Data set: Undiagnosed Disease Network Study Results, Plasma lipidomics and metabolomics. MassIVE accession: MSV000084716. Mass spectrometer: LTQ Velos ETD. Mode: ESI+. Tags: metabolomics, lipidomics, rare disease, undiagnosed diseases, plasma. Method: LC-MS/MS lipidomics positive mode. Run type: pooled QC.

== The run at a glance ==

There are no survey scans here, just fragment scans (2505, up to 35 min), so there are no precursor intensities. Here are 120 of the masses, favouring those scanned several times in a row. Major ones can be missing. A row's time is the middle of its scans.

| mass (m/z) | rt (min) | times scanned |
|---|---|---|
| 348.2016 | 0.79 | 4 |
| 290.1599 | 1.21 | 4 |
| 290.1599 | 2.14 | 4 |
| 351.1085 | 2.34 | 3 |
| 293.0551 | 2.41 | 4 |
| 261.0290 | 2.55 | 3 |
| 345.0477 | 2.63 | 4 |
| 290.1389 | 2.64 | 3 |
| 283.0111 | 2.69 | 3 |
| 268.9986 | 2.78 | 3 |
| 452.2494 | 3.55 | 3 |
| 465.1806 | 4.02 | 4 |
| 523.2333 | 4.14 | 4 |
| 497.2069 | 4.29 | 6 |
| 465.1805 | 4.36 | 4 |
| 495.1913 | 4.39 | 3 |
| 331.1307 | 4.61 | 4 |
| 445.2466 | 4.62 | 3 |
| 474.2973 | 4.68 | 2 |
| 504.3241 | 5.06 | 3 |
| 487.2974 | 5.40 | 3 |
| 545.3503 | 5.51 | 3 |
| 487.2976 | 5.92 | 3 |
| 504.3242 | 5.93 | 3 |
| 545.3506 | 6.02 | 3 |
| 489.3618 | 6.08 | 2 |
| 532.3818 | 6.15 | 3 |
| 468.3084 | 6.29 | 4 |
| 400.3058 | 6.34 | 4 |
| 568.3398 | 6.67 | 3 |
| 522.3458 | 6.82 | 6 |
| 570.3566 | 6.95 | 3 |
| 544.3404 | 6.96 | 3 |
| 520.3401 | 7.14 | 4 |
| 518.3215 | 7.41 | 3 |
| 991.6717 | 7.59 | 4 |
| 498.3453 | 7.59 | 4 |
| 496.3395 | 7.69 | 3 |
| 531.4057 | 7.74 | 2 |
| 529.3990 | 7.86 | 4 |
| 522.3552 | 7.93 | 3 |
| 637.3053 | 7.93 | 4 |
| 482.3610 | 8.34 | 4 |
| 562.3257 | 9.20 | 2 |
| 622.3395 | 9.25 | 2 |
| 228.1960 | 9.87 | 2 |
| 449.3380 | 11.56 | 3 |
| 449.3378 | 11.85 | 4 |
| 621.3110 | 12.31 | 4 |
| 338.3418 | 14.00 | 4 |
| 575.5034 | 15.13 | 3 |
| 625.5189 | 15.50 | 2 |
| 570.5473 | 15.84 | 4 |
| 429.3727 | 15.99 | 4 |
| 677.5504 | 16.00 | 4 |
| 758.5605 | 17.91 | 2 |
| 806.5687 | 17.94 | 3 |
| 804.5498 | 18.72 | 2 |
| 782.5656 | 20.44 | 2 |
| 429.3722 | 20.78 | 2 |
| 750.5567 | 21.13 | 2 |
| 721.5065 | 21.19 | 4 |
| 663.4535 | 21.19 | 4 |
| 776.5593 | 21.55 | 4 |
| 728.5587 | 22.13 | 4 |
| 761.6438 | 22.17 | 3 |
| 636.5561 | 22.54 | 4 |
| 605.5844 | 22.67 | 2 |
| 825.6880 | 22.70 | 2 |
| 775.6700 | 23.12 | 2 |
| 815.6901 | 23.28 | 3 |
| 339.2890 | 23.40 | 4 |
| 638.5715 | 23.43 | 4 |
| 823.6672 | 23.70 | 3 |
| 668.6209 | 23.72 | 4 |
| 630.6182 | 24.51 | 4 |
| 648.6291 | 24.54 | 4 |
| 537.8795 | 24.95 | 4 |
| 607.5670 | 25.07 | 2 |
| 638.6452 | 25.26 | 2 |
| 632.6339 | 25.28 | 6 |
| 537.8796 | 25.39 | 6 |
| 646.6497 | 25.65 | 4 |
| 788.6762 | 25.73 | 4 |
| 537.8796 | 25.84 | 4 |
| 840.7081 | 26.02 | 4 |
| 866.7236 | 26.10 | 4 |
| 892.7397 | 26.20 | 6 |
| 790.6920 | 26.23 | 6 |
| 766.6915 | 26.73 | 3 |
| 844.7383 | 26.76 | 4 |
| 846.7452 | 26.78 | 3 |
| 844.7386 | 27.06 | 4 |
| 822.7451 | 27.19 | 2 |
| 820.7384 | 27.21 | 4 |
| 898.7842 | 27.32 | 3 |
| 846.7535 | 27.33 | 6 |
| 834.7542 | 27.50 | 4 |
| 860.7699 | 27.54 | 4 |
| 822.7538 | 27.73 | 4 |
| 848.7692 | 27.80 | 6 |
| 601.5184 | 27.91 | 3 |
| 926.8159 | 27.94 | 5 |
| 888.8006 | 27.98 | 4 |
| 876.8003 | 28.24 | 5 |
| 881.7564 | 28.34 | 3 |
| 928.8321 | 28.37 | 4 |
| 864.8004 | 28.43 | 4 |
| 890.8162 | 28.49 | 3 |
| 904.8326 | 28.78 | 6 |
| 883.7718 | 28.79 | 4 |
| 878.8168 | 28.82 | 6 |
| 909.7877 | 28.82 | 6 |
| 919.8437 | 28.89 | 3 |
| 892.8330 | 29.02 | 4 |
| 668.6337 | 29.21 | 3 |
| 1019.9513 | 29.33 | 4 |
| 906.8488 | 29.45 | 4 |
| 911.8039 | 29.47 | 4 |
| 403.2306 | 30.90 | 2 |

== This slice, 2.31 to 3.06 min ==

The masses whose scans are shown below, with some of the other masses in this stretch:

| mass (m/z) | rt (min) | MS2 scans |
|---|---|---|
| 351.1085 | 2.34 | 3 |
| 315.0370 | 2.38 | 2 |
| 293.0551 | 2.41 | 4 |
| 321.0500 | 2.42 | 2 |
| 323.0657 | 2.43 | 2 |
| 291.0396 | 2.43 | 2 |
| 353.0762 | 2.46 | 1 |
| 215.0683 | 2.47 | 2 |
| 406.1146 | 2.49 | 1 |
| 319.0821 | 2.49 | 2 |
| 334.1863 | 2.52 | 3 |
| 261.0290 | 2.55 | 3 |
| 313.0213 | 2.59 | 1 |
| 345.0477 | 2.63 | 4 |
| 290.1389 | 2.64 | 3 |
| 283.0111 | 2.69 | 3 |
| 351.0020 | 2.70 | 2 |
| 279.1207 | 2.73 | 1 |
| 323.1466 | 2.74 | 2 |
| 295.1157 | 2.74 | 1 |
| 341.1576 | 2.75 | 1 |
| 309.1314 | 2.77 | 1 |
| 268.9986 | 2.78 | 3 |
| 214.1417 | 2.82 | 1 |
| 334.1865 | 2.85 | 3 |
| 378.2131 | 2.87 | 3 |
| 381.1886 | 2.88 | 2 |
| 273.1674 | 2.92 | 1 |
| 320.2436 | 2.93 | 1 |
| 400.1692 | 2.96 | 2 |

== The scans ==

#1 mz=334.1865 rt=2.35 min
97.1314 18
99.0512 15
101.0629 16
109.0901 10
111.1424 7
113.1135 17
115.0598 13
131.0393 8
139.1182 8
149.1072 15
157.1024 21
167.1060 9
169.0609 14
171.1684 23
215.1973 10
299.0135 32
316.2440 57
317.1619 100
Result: The ion is C15H28NO7+. A better scan would help confirm this.

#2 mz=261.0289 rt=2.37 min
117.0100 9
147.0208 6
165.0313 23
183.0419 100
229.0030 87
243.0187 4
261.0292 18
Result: Reads as metal adduct ion.

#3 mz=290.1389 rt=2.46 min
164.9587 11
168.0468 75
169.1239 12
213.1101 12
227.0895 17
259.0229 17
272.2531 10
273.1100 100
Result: Tentative composition C16H20NO4+. A better scan would help confirm this.

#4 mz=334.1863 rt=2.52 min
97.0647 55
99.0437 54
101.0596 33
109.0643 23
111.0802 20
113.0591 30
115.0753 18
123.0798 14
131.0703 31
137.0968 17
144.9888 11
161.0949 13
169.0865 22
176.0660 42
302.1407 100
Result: C15H28NO7+; most likely C15H24O7 as [M+NH4]+. No structure assigned. A better scan would help confirm this.
Peaks: 97.0647 C6H9O+ | 99.0437 C5H7O2+ | 101.0596 C5H9O2+ | 109.0643 C7H9O+ | 111.0802 C7H11O+ | 113.0591 C6H9O2+ | 115.0753 C6H11O2+ | 123.0798 C8H11O+ | 131.0703 C6H11O3+ | 137.0968 C9H13O+ loss of C6H15NO6 | 169.0865 C9H13O3+ loss of C6H15NO4

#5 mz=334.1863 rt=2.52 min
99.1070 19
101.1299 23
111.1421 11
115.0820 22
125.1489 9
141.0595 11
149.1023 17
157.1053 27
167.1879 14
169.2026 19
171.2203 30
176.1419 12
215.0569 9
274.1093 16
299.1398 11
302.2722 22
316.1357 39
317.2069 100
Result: The ion is C15H28NO7+. A better scan would help confirm this.

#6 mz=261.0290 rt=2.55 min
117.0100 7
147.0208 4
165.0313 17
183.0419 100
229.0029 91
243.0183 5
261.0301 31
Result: Reads as metal adduct ion.

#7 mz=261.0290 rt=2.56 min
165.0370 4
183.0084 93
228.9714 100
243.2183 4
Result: Reads as metal adduct ion. A better scan would help confirm this.

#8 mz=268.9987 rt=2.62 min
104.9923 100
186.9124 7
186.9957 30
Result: Tentative composition C10H7Cl2N4O+. A better scan would help confirm this. Some main peaks are unassigned, so the spectrum may be mixed.

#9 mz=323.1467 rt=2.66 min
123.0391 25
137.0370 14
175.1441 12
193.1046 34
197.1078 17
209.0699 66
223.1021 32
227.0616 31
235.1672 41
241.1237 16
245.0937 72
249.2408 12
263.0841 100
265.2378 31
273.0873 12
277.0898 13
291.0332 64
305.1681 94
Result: Tentative composition C15H24NaO6+. A better scan would help confirm this.

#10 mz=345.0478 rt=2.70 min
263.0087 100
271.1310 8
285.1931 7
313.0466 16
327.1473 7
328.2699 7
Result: Ranked ion formulas (unconfirmed): C8H20NaO9P2+ 0.21.

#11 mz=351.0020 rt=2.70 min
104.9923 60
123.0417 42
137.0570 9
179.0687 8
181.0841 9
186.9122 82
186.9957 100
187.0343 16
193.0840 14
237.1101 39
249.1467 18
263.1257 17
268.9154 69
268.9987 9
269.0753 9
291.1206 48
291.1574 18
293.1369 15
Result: Probably not a sample metabolite as such: salt cluster ion, C8H12O8Na5+. A better scan would help confirm this.

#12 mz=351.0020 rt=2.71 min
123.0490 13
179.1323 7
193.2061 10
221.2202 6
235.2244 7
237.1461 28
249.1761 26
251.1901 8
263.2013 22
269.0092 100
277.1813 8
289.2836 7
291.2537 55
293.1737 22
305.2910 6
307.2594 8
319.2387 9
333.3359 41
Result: Probably not a sample metabolite as such: salt cluster ion, C8H12O8Na5+. A better scan would help confirm this.

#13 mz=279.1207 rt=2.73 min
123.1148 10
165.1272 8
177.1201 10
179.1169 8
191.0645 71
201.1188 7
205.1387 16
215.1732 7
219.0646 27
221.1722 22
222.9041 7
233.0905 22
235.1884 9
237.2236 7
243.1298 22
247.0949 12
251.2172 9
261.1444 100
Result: Tentative composition C13H20NaO5+. A better scan would help confirm this.

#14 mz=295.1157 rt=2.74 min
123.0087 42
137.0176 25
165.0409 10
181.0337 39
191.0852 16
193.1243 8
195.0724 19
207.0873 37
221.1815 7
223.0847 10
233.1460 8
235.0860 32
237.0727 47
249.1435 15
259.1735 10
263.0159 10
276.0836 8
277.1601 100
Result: Tentative composition C13H20NaO6+. This ion alone may not settle the call.

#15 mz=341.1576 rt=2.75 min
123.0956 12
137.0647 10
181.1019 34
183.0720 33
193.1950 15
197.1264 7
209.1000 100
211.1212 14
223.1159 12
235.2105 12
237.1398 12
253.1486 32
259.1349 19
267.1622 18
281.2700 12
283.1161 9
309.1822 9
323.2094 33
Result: Tentative composition C15H26NaO7+. A better scan would help confirm this.

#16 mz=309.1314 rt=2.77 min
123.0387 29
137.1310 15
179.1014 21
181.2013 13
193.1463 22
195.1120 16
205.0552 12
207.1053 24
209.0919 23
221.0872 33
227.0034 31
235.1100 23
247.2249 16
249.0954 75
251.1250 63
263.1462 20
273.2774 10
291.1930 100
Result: The ion is C14H22NaO6+. A better scan would help confirm this.

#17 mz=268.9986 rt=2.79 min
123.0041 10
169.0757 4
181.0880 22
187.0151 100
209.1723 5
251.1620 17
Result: Tentative composition C10H7Cl2N4O+. A better scan would help confirm this. Some main peaks are unassigned, so the spectrum may be mixed.

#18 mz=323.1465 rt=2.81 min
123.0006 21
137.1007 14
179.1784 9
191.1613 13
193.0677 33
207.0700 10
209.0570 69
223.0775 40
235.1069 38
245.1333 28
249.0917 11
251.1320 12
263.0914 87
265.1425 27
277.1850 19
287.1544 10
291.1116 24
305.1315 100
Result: Tentative composition C15H24NaO6+.

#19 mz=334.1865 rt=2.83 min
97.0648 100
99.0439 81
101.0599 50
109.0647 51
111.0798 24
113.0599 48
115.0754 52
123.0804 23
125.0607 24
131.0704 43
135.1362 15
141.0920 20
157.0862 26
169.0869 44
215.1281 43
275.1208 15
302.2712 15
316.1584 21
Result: C15H28NO7+; most likely C15H24O7 as [M+NH4]+. No structure assigned. A better scan would help confirm this.
Peaks: 97.0648 C6H9O+ | 99.0439 C5H7O2+ | 101.0599 C5H9O2+ | 109.0647 C7H9O+ | 111.0798 C7H11O+ | 113.0599 C6H9O2+ | 115.0754 C6H11O2+ | 123.0804 C8H11O+ | 125.0607 C7H9O2+ | 131.0704 C6H11O3+ | 141.0920 C8H13O2+ loss of C7H15NO5 | 157.0862 C8H13O3+ loss of C7H15NO4 | 169.0869 C9H13O3+ loss of C6H15NO4 | 215.1281 C11H19O4+ loss of C4H9NO3

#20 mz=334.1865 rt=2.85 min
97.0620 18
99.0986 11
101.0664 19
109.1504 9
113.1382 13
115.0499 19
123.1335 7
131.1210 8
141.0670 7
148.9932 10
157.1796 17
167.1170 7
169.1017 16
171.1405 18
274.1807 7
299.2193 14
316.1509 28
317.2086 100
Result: The ion is C15H28NO7+. A better scan would help confirm this.

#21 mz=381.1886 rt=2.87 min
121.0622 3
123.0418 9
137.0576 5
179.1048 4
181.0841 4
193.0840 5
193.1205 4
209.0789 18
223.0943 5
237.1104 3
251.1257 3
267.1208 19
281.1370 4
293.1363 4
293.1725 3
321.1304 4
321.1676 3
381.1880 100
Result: C18H30NaO7+; most likely C18H30O7 as [M+Na]+. No structure assigned.
Peaks: 121.0622 C6H10NaO+ | 123.0418 C5H8NaO2+ | 137.0576 C6H10NaO2+ | 179.1048 C9H16NaO2+ | 181.0841 C8H14NaO3+ | 193.0840 C9H14NaO3+ loss of C9H16O4 | 193.1205 C10H18NaO2+ loss of C8H12O5 | 209.0789 C9H14NaO4+ loss of C9H16O3 | 223.0943 C10H16NaO4+ loss of C8H14O3 | 237.1104 C11H18NaO4+ loss of C7H12O3 | 251.1257 C12H20NaO4+ loss of C6H10O3 | 267.1208 C12H20NaO5+ loss of C6H10O2 | 281.1370 C13H22NaO5+ loss of C5H8O2 | 293.1363 C14H22NaO5+ loss of C4H8O2 | 293.1725 C15H26NaO4+ loss of C3H4O3 | 321.1304 C15H22NaO6+ loss of C3H8O | 321.1676 C16H26NaO5+ loss of C2H4O2 | 381.1880 precursor

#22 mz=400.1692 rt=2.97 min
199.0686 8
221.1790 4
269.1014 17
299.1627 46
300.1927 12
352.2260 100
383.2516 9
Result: The ion is C21H26N3O3S+. A better scan would help confirm this.

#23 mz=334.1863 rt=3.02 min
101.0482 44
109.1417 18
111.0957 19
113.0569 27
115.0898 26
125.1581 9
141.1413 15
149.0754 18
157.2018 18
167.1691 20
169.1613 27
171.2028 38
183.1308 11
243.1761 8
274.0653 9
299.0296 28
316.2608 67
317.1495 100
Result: The ion is C15H28NO7+. A better scan would help confirm this. Some main peaks are unassigned, so the spectrum may be mixed.

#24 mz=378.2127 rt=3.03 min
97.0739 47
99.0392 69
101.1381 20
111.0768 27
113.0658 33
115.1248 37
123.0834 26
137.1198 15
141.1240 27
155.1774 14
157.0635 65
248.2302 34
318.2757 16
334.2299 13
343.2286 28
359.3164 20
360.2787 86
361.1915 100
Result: Tentative composition C17H32NO8+. A better scan would help confirm this.

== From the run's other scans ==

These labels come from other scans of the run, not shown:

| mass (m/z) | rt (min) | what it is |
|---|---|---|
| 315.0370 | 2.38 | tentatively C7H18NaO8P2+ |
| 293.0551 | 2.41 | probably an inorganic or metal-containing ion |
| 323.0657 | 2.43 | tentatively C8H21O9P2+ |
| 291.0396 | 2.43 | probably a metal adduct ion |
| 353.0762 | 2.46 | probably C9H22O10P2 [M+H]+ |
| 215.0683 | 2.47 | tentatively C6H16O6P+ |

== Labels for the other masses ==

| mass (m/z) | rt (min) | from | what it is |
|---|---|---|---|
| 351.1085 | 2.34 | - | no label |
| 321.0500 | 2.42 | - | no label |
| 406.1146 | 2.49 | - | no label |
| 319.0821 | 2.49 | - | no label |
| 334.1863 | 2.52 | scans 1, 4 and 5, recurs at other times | probably C15H24O7 [M+NH4]+ (perhaps background, or a peak's tail) |
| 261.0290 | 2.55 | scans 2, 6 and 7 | probably a metal adduct ion |
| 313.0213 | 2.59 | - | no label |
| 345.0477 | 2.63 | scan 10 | no label |
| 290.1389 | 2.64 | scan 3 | tentatively C16H20NO4+ |
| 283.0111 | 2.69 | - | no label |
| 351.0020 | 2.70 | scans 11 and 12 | probably a salt cluster ion |
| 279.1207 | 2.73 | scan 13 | tentatively C13H20NaO5+ |
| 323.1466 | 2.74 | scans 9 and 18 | tentatively C15H24NaO6+ |
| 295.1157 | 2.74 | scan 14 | tentatively C13H20NaO6+ |
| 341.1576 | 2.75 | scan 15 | tentatively C15H26NaO7+ |
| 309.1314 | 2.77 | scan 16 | probably C14H22NaO6+ |
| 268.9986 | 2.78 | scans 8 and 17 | tentatively C10H7Cl2N4O+ (the spectrum may be mixed) |
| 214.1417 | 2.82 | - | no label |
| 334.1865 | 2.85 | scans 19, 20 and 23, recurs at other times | probably C15H24O7 [M+NH4]+ (perhaps background, or a peak's tail) |
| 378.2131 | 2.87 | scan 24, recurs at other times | tentatively C17H32NO8+ (perhaps background, or a peak's tail) |
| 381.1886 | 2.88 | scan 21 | probably C18H30O7 [M+Na]+ |
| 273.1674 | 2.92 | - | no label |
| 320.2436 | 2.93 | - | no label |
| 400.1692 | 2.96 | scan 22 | probably C21H26N3O3S+ |